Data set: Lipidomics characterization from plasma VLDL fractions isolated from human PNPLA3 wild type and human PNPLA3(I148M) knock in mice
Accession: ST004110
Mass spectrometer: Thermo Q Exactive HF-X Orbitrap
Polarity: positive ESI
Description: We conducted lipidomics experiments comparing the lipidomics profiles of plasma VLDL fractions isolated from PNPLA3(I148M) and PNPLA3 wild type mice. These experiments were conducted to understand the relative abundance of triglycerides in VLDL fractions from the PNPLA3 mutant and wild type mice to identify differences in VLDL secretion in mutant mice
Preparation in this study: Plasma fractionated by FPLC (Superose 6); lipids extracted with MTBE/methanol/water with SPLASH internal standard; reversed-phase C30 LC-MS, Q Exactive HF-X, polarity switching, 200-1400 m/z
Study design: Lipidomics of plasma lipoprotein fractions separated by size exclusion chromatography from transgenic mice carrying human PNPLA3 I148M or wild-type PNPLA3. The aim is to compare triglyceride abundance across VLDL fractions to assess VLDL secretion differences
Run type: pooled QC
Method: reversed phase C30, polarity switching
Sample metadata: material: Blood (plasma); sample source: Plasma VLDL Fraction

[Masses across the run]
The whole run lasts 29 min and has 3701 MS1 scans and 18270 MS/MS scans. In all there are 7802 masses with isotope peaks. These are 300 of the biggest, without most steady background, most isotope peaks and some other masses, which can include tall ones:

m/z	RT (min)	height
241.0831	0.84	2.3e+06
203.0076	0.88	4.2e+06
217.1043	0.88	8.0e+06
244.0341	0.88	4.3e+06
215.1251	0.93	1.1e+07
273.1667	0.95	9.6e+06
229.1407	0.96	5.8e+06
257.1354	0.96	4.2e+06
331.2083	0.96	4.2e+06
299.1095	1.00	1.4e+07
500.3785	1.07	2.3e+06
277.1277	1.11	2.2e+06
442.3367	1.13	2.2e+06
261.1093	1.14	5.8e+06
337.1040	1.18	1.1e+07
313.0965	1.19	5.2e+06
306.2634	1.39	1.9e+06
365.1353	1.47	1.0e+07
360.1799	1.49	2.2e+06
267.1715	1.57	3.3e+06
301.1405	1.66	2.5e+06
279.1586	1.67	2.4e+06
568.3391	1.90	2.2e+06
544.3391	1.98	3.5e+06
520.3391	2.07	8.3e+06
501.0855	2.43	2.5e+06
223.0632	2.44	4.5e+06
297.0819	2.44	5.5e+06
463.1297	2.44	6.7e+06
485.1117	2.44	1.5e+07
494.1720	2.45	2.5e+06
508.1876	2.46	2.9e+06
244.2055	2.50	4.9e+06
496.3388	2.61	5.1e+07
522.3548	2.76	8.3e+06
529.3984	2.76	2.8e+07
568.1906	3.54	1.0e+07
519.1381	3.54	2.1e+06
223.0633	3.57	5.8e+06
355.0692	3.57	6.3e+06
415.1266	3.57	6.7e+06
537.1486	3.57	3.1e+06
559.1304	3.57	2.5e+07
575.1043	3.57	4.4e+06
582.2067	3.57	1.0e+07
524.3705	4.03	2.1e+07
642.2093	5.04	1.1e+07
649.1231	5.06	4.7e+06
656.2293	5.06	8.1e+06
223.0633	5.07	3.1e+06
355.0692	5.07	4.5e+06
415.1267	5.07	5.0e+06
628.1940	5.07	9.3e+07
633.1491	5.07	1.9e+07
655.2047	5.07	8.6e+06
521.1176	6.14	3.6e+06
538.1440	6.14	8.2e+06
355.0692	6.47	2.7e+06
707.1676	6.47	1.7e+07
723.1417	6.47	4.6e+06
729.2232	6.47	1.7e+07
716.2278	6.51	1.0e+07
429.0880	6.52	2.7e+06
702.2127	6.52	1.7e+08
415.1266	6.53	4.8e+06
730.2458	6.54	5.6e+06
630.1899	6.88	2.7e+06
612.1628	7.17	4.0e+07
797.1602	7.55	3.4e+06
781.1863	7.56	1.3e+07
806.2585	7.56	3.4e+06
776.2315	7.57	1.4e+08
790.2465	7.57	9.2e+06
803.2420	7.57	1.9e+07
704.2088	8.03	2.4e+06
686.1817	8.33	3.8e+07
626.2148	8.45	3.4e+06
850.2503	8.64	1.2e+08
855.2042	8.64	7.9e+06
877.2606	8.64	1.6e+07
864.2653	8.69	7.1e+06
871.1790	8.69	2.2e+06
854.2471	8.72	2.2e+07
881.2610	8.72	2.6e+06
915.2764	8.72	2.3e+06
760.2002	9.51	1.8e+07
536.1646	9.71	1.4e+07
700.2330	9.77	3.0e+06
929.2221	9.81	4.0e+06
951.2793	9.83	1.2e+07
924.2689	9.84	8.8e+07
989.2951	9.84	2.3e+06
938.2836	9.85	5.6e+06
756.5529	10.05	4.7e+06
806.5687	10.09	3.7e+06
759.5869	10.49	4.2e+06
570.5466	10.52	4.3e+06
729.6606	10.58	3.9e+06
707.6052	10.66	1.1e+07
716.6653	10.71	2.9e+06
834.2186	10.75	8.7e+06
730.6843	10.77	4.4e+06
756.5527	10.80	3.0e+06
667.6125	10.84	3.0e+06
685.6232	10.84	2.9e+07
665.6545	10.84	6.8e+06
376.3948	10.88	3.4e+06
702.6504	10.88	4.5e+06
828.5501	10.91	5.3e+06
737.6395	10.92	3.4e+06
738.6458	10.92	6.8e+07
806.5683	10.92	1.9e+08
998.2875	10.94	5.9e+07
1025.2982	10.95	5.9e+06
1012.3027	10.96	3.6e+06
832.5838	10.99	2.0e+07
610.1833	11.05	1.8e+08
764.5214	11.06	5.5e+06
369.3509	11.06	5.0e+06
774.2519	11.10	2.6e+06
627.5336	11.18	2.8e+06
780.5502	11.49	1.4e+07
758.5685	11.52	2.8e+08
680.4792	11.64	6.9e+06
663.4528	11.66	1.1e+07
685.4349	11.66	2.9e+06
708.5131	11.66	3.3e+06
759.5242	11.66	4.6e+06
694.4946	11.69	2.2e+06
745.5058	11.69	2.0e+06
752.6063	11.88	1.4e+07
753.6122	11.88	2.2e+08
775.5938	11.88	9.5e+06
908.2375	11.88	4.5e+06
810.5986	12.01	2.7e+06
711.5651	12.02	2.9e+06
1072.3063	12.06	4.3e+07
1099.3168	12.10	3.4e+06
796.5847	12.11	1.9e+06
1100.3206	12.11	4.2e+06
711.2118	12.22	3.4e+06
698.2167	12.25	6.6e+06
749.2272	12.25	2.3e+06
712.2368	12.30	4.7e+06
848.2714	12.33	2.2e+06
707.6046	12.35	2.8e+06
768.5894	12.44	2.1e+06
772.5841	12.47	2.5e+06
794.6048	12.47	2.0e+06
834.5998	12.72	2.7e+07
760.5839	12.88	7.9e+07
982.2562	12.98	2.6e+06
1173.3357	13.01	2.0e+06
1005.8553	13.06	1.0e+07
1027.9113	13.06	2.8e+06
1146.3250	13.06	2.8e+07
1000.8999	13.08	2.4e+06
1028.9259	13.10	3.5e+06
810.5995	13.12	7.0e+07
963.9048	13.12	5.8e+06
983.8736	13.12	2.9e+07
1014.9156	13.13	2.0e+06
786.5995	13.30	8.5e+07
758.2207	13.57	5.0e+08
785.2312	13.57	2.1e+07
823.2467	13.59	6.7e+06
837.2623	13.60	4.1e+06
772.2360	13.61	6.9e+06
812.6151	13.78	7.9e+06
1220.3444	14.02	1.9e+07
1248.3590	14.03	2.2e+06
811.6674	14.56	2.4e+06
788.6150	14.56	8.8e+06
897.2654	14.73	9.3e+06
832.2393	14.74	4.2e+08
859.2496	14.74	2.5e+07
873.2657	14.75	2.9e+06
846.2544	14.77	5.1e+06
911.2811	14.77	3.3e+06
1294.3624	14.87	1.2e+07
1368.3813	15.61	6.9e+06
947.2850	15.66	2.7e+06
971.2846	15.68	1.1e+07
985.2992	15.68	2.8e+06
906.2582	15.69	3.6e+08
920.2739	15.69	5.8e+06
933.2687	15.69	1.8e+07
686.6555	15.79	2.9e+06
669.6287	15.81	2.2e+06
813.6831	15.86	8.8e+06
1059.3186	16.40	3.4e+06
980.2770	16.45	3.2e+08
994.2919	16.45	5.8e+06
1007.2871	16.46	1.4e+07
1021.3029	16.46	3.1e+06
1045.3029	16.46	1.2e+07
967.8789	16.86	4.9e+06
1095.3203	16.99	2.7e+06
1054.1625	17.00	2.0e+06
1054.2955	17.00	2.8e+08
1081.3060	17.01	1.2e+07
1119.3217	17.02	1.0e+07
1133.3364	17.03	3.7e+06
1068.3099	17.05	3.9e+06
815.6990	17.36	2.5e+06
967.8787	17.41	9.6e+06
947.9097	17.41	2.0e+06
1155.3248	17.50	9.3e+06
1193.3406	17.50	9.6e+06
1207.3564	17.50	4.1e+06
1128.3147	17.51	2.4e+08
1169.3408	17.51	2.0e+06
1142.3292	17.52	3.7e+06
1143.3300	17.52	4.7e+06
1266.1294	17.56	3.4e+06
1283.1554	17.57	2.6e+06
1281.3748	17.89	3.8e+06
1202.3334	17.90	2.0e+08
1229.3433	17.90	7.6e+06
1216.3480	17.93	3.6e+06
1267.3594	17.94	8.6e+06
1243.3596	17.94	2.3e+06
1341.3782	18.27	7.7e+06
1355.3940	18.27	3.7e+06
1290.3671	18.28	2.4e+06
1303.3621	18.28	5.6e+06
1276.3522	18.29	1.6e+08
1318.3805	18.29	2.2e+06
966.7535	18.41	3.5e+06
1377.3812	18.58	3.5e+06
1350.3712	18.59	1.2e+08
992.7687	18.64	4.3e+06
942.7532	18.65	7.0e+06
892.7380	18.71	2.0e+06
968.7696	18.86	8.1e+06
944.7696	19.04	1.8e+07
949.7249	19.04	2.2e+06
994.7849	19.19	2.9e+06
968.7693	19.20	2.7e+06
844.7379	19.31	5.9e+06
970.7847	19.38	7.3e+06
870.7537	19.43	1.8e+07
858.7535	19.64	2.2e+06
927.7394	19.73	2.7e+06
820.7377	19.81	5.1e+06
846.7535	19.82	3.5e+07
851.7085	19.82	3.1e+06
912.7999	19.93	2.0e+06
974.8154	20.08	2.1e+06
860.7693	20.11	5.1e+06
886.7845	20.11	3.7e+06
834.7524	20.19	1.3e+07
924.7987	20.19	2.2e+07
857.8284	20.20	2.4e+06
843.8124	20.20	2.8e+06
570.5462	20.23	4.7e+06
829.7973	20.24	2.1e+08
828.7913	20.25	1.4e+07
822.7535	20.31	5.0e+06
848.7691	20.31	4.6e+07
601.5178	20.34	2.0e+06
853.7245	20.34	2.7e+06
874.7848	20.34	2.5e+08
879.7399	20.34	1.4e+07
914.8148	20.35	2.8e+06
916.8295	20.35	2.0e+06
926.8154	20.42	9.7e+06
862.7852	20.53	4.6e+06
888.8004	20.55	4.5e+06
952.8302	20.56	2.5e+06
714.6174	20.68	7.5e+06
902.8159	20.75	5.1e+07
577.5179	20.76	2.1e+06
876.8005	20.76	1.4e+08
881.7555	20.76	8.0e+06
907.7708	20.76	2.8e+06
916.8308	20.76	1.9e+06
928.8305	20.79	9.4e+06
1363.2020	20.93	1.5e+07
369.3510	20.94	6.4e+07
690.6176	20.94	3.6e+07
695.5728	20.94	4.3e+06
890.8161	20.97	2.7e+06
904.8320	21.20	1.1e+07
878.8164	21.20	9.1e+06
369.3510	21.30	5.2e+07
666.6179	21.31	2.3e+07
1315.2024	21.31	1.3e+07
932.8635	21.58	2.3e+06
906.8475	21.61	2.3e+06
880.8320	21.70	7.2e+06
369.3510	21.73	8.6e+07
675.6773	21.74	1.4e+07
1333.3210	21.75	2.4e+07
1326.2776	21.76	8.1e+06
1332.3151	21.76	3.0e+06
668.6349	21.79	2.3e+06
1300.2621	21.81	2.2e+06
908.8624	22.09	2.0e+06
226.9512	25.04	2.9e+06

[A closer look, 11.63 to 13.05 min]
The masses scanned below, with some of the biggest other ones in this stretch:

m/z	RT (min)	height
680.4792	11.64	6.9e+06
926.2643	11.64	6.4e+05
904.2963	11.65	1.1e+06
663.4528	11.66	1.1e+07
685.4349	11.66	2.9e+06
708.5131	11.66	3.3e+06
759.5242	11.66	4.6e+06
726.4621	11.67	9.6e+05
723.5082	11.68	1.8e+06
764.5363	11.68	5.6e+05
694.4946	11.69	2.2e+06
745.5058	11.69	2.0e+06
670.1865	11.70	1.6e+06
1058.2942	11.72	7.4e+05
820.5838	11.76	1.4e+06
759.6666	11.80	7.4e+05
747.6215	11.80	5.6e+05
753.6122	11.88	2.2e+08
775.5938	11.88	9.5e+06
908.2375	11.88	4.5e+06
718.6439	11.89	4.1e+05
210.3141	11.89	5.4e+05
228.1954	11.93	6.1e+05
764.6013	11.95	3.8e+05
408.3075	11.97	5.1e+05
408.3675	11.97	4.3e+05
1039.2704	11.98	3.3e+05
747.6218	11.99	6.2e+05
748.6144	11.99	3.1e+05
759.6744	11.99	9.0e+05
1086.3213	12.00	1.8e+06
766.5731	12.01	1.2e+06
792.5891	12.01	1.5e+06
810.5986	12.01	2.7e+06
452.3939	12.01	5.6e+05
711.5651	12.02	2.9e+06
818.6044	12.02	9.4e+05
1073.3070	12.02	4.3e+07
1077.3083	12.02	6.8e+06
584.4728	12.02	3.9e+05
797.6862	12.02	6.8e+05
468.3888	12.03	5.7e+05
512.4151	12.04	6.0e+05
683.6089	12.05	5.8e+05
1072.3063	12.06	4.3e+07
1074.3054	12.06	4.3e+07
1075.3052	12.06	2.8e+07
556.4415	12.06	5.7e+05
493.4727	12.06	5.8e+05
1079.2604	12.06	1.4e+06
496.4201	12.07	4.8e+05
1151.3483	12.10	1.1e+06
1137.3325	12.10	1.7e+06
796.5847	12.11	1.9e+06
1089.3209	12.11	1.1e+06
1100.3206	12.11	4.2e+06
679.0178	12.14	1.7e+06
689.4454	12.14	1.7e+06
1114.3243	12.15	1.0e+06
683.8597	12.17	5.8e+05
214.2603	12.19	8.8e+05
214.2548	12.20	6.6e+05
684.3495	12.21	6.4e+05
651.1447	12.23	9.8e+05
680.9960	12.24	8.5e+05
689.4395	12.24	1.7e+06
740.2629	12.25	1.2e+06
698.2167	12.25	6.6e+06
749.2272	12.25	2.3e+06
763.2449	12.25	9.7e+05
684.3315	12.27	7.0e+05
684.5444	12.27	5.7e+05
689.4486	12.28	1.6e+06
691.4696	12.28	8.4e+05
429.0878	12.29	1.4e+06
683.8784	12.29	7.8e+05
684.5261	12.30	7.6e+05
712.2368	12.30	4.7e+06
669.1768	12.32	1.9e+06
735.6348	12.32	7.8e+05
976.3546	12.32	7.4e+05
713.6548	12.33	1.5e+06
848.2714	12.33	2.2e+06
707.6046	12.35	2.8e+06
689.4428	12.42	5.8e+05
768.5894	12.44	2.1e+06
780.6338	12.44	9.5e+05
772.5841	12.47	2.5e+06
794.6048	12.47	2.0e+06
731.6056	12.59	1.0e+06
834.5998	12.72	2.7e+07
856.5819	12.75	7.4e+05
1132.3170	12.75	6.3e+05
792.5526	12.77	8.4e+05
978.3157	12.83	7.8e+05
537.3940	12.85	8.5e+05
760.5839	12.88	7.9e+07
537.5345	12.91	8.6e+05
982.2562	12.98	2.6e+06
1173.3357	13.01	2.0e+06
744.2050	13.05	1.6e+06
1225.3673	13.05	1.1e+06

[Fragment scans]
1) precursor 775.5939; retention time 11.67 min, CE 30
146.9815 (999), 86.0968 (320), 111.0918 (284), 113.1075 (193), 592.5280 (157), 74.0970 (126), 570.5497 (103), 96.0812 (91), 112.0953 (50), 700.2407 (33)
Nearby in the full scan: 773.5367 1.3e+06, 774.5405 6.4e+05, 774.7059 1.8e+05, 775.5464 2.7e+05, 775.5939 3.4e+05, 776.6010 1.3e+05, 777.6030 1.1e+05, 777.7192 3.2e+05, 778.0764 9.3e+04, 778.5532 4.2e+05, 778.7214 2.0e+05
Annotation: Composition C42H84N2O8P+; not identified further. This ion alone may not settle the call.

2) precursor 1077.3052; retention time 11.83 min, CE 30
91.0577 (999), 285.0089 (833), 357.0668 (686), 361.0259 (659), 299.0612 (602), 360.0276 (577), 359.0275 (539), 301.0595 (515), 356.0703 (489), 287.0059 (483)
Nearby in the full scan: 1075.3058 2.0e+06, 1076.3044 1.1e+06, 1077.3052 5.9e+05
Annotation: No annotation.

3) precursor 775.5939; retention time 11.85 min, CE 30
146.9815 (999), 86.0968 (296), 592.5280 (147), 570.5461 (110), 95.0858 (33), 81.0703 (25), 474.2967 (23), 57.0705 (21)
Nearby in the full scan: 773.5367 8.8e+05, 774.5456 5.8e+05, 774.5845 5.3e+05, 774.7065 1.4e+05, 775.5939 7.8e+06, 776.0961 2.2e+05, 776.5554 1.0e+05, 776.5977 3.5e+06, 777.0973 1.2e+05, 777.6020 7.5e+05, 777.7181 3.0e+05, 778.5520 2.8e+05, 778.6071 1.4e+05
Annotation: Composition C42H84N2O8P+; not identified further. This ion alone may not settle the call. Much of the strong signal is not assigned to this ion.

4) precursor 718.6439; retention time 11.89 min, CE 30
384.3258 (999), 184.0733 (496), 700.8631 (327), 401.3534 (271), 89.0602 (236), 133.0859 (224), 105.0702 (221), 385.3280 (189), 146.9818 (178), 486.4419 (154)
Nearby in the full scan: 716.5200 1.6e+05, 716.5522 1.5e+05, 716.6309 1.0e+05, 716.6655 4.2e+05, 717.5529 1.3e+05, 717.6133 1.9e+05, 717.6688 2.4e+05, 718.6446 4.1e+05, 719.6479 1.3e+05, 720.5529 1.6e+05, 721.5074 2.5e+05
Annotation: Fragments with one fitting formula: 133.0859 C6H13O3+, 105.0702 C8H9+, 89.0602 C4H9O2+.

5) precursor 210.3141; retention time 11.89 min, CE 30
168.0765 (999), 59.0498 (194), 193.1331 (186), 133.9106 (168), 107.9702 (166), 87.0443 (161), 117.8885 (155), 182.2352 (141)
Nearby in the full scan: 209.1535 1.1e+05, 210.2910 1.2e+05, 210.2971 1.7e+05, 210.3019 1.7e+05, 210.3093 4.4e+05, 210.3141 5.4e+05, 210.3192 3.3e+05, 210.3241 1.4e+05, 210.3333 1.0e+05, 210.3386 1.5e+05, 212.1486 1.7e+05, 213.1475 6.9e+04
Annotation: No annotation. The spectrum may be mixed.

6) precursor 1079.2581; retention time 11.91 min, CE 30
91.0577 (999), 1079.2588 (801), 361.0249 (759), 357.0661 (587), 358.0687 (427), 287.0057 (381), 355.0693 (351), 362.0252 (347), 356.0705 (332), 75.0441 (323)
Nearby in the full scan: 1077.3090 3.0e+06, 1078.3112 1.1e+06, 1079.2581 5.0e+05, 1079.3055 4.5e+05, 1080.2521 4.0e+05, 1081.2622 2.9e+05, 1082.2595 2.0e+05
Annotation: Fragments with one fitting formula: 75.0441 C3H7O2+.

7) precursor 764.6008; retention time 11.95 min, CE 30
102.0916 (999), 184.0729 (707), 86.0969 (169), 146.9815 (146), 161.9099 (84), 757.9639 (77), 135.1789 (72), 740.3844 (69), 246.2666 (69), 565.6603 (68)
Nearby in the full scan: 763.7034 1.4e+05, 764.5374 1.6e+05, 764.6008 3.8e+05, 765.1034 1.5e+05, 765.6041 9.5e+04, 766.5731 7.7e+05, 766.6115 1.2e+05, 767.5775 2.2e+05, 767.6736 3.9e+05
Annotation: Fragments with one fitting formula: 102.0916 C5H12NO+, 86.0969 C5H12N+.

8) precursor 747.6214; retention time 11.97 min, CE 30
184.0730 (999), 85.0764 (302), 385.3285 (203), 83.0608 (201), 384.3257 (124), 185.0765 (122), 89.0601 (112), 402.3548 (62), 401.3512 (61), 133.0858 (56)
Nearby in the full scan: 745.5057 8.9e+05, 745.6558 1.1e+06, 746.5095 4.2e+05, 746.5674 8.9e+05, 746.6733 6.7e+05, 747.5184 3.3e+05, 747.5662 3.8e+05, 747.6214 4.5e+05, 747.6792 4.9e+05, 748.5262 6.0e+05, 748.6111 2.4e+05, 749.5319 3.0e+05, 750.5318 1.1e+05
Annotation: Fragments with one fitting formula: 133.0858 C6H13O3+, 89.0601 C4H9O2+, 85.0764 C4H9N2+, 83.0608 C4H7N2+. The spectrum may be mixed.

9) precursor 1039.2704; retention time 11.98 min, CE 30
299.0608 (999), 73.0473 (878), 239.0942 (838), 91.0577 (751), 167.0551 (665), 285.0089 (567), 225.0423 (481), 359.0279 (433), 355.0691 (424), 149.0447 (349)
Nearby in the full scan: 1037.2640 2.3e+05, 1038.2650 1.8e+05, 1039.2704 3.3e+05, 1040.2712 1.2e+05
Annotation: Reads as siloxane background ion. Estimated probability 0.95.

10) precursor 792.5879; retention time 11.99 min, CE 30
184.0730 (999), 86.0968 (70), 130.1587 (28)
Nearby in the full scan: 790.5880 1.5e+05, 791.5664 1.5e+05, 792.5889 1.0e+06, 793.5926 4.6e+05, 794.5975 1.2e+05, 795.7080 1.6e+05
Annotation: [M+H]+ of PC O-38:6, C46H82NO7P (rule-based lipid annotation). Sum composition; the individual chains are not resolved.
Peak formulas, by exact mass: 86.0968: C5H12N+; 184.0730: C5H15NO4P+

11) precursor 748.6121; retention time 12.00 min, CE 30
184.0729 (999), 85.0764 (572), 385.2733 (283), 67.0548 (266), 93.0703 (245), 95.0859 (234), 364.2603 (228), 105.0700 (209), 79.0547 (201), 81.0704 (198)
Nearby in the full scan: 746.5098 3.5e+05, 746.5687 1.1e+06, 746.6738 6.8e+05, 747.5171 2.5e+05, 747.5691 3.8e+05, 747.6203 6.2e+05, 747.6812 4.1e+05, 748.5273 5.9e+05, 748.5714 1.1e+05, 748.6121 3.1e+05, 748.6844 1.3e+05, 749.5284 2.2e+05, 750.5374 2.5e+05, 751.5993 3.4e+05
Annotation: Fragments with one fitting formula: 105.0700 C8H9+, 95.0859 C7H11+, 93.0703 C7H9+, 85.0764 C4H9N2+, 81.0704 C6H9+, 79.0547 C6H7+. The spectrum may be mixed.

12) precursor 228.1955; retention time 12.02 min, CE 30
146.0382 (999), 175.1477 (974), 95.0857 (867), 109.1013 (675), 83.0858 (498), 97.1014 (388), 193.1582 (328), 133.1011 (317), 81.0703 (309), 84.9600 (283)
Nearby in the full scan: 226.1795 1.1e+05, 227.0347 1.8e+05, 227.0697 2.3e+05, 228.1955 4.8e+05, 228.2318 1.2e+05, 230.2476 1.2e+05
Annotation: Composition C13H26NO2+; not identified further. Estimated probability 1.00.
Peak formulas, by exact mass: 81.0703: C6H9+; 83.0858: C6H11+; 95.0857: C7H11+; 97.1014: C7H13+; 109.1013: C8H13+; 133.1011: C10H13+; 175.1477: C13H19+; 193.1582: C13H21O+

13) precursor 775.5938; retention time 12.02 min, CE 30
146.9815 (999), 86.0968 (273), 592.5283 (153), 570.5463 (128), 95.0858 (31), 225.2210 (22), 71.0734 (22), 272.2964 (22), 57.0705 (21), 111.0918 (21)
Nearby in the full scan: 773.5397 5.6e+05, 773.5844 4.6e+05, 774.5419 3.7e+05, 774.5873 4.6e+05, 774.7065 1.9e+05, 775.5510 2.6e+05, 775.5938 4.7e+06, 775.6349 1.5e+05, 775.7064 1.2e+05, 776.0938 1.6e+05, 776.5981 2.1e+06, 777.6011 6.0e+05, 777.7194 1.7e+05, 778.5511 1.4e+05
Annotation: Tentative composition C42H84N2O8P+. This ion alone may not settle the call. Much of the strong signal is not assigned to this ion.

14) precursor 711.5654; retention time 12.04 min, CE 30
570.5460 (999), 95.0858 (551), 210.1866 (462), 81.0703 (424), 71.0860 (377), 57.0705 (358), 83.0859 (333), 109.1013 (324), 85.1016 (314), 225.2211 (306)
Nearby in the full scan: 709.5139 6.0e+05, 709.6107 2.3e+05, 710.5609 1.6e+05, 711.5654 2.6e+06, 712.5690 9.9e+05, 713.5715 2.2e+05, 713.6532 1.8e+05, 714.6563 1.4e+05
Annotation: Fragments with one fitting formula: 109.1013 C8H13+, 95.0858 C7H11+, 85.1016 C6H13+, 83.0859 C6H11+, 81.0703 C6H9+, 71.0860 C5H11+.

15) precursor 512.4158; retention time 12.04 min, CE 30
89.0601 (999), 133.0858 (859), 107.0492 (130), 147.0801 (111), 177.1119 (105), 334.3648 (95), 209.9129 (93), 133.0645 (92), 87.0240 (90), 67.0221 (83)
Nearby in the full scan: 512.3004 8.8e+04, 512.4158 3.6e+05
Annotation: Fragments with one fitting formula: 147.0801 C10H11O+, 133.0858 C6H13O3+, 133.0645 C9H9O+, 107.0492 C7H7O+, 89.0601 C4H9O2+.

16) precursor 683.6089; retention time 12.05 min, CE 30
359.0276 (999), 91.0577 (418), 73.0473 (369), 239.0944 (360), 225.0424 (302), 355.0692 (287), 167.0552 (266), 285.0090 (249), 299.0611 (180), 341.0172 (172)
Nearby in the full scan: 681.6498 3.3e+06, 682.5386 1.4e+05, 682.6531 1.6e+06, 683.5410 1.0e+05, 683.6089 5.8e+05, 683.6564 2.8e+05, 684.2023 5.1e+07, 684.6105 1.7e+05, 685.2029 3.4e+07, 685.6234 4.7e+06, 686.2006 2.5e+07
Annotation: Reads as siloxane background ion. Estimated probability 0.95.

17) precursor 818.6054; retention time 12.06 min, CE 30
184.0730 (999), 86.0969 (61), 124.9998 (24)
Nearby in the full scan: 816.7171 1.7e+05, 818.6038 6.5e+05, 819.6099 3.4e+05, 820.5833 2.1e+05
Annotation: Lipid: PC O-40:7 (C48H84NO7P, [M+H]+).
Peak formulas, by exact mass: 86.0969: C5H12N+; 184.0730: C5H15NO4P+

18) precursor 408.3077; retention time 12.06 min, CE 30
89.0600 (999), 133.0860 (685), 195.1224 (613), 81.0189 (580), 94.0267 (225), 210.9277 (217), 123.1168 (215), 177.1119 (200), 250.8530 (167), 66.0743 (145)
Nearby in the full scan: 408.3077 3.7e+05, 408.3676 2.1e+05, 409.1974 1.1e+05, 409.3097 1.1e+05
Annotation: Fragments with one fitting formula: 133.0860 C6H13O3+, 123.1168 C9H15+, 89.0600 C4H9O2+.

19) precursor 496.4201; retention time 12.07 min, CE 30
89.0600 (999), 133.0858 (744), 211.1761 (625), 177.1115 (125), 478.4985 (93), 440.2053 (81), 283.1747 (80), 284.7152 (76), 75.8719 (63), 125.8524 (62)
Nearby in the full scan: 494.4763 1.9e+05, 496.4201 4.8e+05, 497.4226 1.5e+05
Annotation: Ion C26H58NO7+, likely [M+NH4]+ of C26H54O7; structure open. This scan alone may not settle the call. Estimated probability 0.85.
Structure candidates for C26H54O7 [M+NH4]+, most likely first: 3,6,9,12,15,18-Hexaoxadotriacontan-1-ol, CCCCCCCCCCCCCCOCCOCCOCCOCCOCCOCCO, p=0.28; CCCCCCCCCCCCC(C)OCCOCCOCCOCCOCCOCCO (in silico), p=0.05; something else, p=0.67
Peak formulas, by exact mass: 283.1747: C12H27O7+

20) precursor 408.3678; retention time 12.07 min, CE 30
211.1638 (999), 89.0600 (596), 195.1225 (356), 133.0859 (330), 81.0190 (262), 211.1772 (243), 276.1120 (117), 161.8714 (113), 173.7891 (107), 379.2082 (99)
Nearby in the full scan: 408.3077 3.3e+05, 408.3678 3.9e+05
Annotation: Tentative composition C22H50NO5+. This scan alone may not settle the call. Much of the strong signal is not assigned to this ion.

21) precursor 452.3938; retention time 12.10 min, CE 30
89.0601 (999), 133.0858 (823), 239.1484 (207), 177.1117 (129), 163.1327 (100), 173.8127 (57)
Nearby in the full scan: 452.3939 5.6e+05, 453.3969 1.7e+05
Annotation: Tentatively CCCCCCCCCCCCCCOCCOCCOCCOCCOCCO or a related isomer (C24H50O6, [M+NH4]+). Estimated probability 0.52. Class: Organooxygen compounds.
Structure candidates for C24H50O6 [M+NH4]+, most likely first: CCCCCCCCCCCCCCOCCOCCOCCOCCOCCO, p=0.43; something else, p=0.57
Peak formulas, by exact mass: 163.1327: C8H19O3+; 239.1484: C10H23O6+

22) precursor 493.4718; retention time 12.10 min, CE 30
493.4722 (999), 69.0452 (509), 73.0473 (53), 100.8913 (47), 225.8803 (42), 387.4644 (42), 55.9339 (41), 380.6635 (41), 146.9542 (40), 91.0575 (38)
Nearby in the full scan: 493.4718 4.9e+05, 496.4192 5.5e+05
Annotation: Fragments with one fitting formula: 69.0452 C3H5N2+. Ranked ion formulas (unconfirmed): C31H61N2O2+, score 0.10.

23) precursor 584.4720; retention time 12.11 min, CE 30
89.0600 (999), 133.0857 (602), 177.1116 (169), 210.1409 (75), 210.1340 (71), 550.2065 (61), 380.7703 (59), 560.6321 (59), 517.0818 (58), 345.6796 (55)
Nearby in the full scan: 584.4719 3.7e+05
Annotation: Tentatively CCCCCCCCCCCCCCOCCOCCOCCOCCOCCOCCOCCOCCO or a related isomer (C30H62O9, [M+NH4]+). Estimated probability 0.52. Class: Organooxygen compounds.
Structure candidates for C30H62O9 [M+NH4]+, most likely first: CCCCCCCCCCCCCCOCCOCCOCCOCCOCCOCCOCCOCCO, p=0.44; something else, p=0.56
Peak formulas, by exact mass: 89.0600: C4H9O2+; 133.0857: C6H13O3+; 177.1116: C8H17O4+; 210.1340: C8H20NO5+

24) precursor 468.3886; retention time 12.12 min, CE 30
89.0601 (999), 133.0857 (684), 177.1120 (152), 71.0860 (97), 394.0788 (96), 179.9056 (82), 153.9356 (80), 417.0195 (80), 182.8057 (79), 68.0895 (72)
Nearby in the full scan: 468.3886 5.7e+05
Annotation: Ion C24H54NO7+, likely [M+NH4]+ of C24H50O7; structure open. Estimated probability 0.85. Class: Organooxygen compounds.
Structure candidates for C24H50O7 [M+NH4]+, most likely first: Hexaethylene glycol monododecyl ether, CCCCCCCCCCCCOCCOCCOCCOCCOCCOCCO, p=0.09; CCCCCCCCCCC(C)OCCOCCOCCOCCOCCOCCO (in silico), p=0.05; CCCCCCCC(CCCC)OCCOCCOCCOCCOCCOCCO, p=0.04; something else, p=0.82
Peak formulas, by exact mass: 71.0860: C5H11+

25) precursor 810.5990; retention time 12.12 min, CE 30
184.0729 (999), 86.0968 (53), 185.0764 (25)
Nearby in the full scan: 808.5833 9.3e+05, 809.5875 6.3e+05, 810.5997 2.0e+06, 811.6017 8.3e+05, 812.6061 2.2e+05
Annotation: Level 3: PC 38:4 | C46H84NO8P | [M+H]+.
Peak formulas, by exact mass: 86.0968: C5H12N+; 184.0729: C5H15NO4P+

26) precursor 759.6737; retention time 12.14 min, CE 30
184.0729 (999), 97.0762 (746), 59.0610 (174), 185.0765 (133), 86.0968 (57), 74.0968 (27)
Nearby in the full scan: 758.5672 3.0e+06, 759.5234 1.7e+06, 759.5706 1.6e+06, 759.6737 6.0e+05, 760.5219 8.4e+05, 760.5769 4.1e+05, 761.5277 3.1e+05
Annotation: Fragments with one fitting formula: 97.0762 C5H9N2+, 86.0968 C5H12N+. The spectrum may be mixed.

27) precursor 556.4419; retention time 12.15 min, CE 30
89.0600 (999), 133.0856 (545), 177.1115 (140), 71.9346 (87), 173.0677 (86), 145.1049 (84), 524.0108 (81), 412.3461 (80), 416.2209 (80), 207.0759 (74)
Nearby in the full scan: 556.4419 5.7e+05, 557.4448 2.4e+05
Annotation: Tentatively Octaethylene glycol monododecyl ether, CCCCCCCCCCCCOCCOCCOCCOCCOCCOCCOCCOCCO or a related isomer (C28H58O9, [M+NH4]+). Estimated probability 0.52. Class: Organooxygen compounds.
Structure candidates for C28H58O9 [M+NH4]+, most likely first: Octaethylene glycol monododecyl ether, CCCCCCCCCCCCOCCOCCOCCOCCOCCOCCOCCOCCO, p=0.44; something else, p=0.56
Peak formulas, by exact mass: 89.0600: C4H9O2+; 133.0856: C6H13O3+; 177.1115: C8H17O4+

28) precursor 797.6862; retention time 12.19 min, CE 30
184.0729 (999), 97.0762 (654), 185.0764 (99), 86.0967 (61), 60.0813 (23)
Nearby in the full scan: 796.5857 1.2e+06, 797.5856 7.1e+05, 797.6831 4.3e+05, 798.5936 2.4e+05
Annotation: Fragments with one fitting formula: 97.0762 C5H9N2+, 86.0967 C5H12N+. The spectrum may be mixed.

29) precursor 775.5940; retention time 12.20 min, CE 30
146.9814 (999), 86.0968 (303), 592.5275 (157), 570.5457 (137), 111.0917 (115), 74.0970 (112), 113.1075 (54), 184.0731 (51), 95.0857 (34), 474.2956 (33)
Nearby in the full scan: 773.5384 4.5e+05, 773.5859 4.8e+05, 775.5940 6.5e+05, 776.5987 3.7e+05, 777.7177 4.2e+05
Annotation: Composition C42H84N2O8P+; not identified further. This ion alone may not settle the call. Much of the strong signal is not assigned to this ion.

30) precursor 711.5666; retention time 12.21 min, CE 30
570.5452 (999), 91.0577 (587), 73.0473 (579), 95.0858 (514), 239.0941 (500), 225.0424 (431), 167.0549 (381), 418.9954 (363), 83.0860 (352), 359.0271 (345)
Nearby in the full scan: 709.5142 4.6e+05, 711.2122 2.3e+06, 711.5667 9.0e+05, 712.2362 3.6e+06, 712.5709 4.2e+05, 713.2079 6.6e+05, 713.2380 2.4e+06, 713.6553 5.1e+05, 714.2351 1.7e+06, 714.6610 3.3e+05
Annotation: Fragments with one fitting formula: 95.0858 C7H11+, 83.0860 C6H11+. The spectrum may be mixed.

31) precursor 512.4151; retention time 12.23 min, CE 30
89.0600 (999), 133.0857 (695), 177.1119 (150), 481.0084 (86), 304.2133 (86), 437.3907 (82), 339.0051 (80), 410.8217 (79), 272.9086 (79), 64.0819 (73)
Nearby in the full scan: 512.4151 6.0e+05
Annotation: Tentative composition C26H58NO8+. This spectrum alone may not be enough to confirm it. Estimated probability 0.73.
Structure candidates for C26H54O8 [M+NH4]+, most likely first: Dodecylheptaglycol, CCCCCCCCCCCCOCCOCCOCCOCCOCCOCCOCCO, p=0.32; something else, p=0.68
Peak formulas, by exact mass: 89.0600: C4H9O2+; 133.0857: C6H13O3+; 177.1119: C8H17O4+

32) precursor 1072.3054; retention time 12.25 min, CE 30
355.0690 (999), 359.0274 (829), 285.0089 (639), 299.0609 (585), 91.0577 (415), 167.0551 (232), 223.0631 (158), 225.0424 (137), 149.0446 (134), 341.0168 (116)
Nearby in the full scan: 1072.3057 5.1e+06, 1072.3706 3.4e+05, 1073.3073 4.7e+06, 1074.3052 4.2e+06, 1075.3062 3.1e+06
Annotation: Reads as siloxane background ion. Estimated probability 0.95.

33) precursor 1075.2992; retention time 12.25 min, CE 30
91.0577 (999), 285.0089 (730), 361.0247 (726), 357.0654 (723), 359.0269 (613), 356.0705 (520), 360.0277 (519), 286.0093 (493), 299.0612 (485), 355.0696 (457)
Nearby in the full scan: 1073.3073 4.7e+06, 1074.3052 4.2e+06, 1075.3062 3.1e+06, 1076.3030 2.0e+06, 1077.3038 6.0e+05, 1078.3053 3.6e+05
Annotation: Reads as siloxane background ion. Estimated probability 0.95.

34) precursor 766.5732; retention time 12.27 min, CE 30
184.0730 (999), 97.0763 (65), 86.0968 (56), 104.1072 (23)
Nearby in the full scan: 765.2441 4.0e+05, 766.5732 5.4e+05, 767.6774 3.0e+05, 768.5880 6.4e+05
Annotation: ether phosphatidylcholine; PC O-36:5; C44H80NO7P; [M+H]+. Only the total of carbons and double bonds is known.
Peak formulas, by exact mass: 86.0968: C5H12N+; 184.0730: C5H15NO4P+

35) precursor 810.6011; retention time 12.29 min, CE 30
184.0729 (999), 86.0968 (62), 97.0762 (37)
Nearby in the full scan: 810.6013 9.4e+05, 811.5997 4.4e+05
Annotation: Level 3: PC 38:4 | C46H84NO8P | [M+H]+.
Peak formulas, by exact mass: 86.0968: C5H12N+; 184.0729: C5H15NO4P+

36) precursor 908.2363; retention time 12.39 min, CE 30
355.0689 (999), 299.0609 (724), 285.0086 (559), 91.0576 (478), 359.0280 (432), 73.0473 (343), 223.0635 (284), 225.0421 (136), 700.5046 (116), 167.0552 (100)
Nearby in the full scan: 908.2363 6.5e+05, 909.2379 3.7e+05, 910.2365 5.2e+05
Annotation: Reads as siloxane background ion. Estimated probability 0.95.

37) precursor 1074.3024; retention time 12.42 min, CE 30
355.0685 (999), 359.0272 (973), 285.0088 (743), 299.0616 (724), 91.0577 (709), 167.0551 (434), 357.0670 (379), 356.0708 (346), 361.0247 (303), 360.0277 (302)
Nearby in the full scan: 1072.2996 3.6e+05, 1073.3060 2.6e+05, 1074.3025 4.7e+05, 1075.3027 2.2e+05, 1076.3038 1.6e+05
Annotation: Reads as siloxane background ion. Estimated probability 0.95.

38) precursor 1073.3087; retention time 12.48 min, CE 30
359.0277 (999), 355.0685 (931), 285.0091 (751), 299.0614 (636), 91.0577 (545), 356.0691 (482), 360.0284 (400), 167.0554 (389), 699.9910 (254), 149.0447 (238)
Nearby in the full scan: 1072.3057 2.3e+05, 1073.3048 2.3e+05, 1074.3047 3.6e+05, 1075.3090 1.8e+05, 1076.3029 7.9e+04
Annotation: Reads as siloxane background ion. Estimated probability 0.95.

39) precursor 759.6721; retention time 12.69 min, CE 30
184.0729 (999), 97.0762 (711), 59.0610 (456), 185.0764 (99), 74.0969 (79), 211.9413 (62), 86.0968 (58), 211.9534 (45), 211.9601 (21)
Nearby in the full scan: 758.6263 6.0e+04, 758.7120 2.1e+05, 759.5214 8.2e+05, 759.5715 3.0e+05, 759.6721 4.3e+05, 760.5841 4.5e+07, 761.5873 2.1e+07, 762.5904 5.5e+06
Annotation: Fragments with one fitting formula: 97.0762 C5H9N2+, 86.0968 C5H12N+, 74.0969 C4H12N+. The spectrum may be mixed.

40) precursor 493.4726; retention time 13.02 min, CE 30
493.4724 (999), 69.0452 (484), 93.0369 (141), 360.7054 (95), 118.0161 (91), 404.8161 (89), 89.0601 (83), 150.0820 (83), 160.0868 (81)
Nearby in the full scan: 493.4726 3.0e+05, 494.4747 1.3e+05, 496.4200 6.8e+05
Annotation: Fragments with one fitting formula: 160.0868 C9H10N3+, 89.0601 C4H9O2+, 69.0452 C3H5N2+. Ranked ion formulas (unconfirmed): C31H61N2O2+, score 0.25.

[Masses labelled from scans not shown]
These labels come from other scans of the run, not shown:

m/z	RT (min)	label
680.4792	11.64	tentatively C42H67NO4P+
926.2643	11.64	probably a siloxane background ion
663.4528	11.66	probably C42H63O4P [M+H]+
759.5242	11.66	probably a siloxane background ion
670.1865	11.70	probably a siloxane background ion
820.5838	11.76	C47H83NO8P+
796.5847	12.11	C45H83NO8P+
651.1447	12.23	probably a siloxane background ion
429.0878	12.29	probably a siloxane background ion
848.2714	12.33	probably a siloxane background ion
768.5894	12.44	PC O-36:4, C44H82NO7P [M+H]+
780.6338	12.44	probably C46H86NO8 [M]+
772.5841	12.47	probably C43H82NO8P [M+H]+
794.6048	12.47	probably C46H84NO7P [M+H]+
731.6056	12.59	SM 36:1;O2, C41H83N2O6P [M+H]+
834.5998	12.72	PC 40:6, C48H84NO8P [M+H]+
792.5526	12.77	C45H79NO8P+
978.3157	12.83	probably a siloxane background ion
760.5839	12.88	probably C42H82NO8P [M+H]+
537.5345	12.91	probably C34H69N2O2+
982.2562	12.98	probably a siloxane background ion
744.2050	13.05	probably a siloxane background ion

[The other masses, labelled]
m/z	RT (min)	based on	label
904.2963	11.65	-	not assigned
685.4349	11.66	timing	probably [M+Na]+ of the molecule that gives 663.4528 (C42H63O4P)
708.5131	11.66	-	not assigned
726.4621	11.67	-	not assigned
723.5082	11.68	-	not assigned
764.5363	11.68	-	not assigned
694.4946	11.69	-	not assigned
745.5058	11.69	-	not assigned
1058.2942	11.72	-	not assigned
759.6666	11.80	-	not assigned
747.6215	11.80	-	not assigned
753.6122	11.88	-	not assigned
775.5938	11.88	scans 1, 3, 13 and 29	probably C42H84N2O8P+
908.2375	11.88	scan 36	probably a siloxane background ion
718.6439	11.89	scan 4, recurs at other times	not assigned (perhaps background, or a peak's tail)
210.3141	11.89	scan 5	not assigned
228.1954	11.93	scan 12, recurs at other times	C13H26NO2+ (perhaps background, or a peak's tail)
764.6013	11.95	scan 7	not assigned
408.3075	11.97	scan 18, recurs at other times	not assigned (perhaps background, or a peak's tail)
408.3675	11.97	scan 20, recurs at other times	tentatively C22H50NO5+ (the spectrum may be mixed) (perhaps background, or a peak's tail)
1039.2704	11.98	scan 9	probably a siloxane background ion
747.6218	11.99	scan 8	not assigned
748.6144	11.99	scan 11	not assigned
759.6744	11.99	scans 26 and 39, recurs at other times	not assigned (perhaps background, or a peak's tail)
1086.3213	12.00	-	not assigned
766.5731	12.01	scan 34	PC O-36:5, C44H80NO7P [M+H]+
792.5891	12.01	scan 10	PC O-38:6, C46H82NO7P [M+H]+
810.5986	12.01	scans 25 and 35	PC 38:4, C46H84NO8P [M+H]+
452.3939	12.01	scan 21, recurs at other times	tentatively CCCCCCCCCCCCCCOCCOCCOCCOCCOCCO or an isomer, C24H50O6 [M+NH4]+, usually a lab contaminant (perhaps background, or a peak's tail)
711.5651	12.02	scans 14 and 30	not assigned
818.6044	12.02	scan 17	PC O-40:7, C48H84NO7P [M+H]+
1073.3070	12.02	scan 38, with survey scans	probably an isotope peak of 1072.3063
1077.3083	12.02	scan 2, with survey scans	probably an isotope peak of 1075.3052
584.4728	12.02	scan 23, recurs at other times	tentatively CCCCCCCCCCCCCCOCCOCCOCCOCCOCCOCCOCCOCCO or an isomer, C30H62O9 [M+NH4]+, usually a lab contaminant (perhaps background, or a peak's tail)
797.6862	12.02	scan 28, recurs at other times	not assigned (perhaps background, or a peak's tail)
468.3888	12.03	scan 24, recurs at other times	probably C24H50O7 [M+NH4]+ (perhaps background, or a peak's tail)
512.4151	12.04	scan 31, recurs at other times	tentatively C26H58NO8+ (perhaps background, or a peak's tail)
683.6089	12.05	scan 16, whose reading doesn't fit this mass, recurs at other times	not assigned (perhaps background, or a peak's tail)
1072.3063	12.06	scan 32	probably a siloxane background ion
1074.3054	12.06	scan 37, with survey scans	probably an isotope peak of 1072.3063
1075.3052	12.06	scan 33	probably a siloxane background ion
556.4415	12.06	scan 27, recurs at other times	tentatively Octaethylene glycol monododecyl ether or an isomer, C28H58O9 [M+NH4]+, usually a lab contaminant (perhaps background, or a peak's tail)
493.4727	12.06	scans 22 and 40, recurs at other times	not assigned (perhaps background, or a peak's tail)
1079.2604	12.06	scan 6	not assigned
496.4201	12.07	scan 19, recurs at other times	probably C26H54O7 [M+NH4]+ (perhaps background, or a peak's tail)
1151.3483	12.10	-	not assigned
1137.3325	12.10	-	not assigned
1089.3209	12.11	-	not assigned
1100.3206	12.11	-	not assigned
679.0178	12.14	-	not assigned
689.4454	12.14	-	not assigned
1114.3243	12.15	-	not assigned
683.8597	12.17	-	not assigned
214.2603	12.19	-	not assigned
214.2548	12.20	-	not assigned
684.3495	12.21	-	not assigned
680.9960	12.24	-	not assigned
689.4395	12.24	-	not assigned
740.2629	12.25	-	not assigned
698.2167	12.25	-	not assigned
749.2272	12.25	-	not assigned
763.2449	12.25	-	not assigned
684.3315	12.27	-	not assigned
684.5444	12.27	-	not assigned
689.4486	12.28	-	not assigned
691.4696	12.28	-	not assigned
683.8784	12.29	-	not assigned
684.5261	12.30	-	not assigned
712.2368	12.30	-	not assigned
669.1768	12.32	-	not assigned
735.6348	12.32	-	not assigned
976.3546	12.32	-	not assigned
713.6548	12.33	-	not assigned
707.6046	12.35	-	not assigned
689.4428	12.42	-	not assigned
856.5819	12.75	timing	probably [M+Na]+ of the molecule that gives 834.5998 (PC 40:6)
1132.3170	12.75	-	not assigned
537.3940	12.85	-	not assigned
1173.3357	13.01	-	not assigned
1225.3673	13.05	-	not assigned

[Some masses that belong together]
- At 11.66 min, 2 masses probably come from one molecule, C42H63O4P: 663.4528 [M+H]+ and 685.4349 [M+Na]+.
- At 12.72 min, 2 masses probably come from one molecule, PC 40:6 (C48H84NO8P): 834.5998 [M+H]+ and 856.5819 [M+Na]+.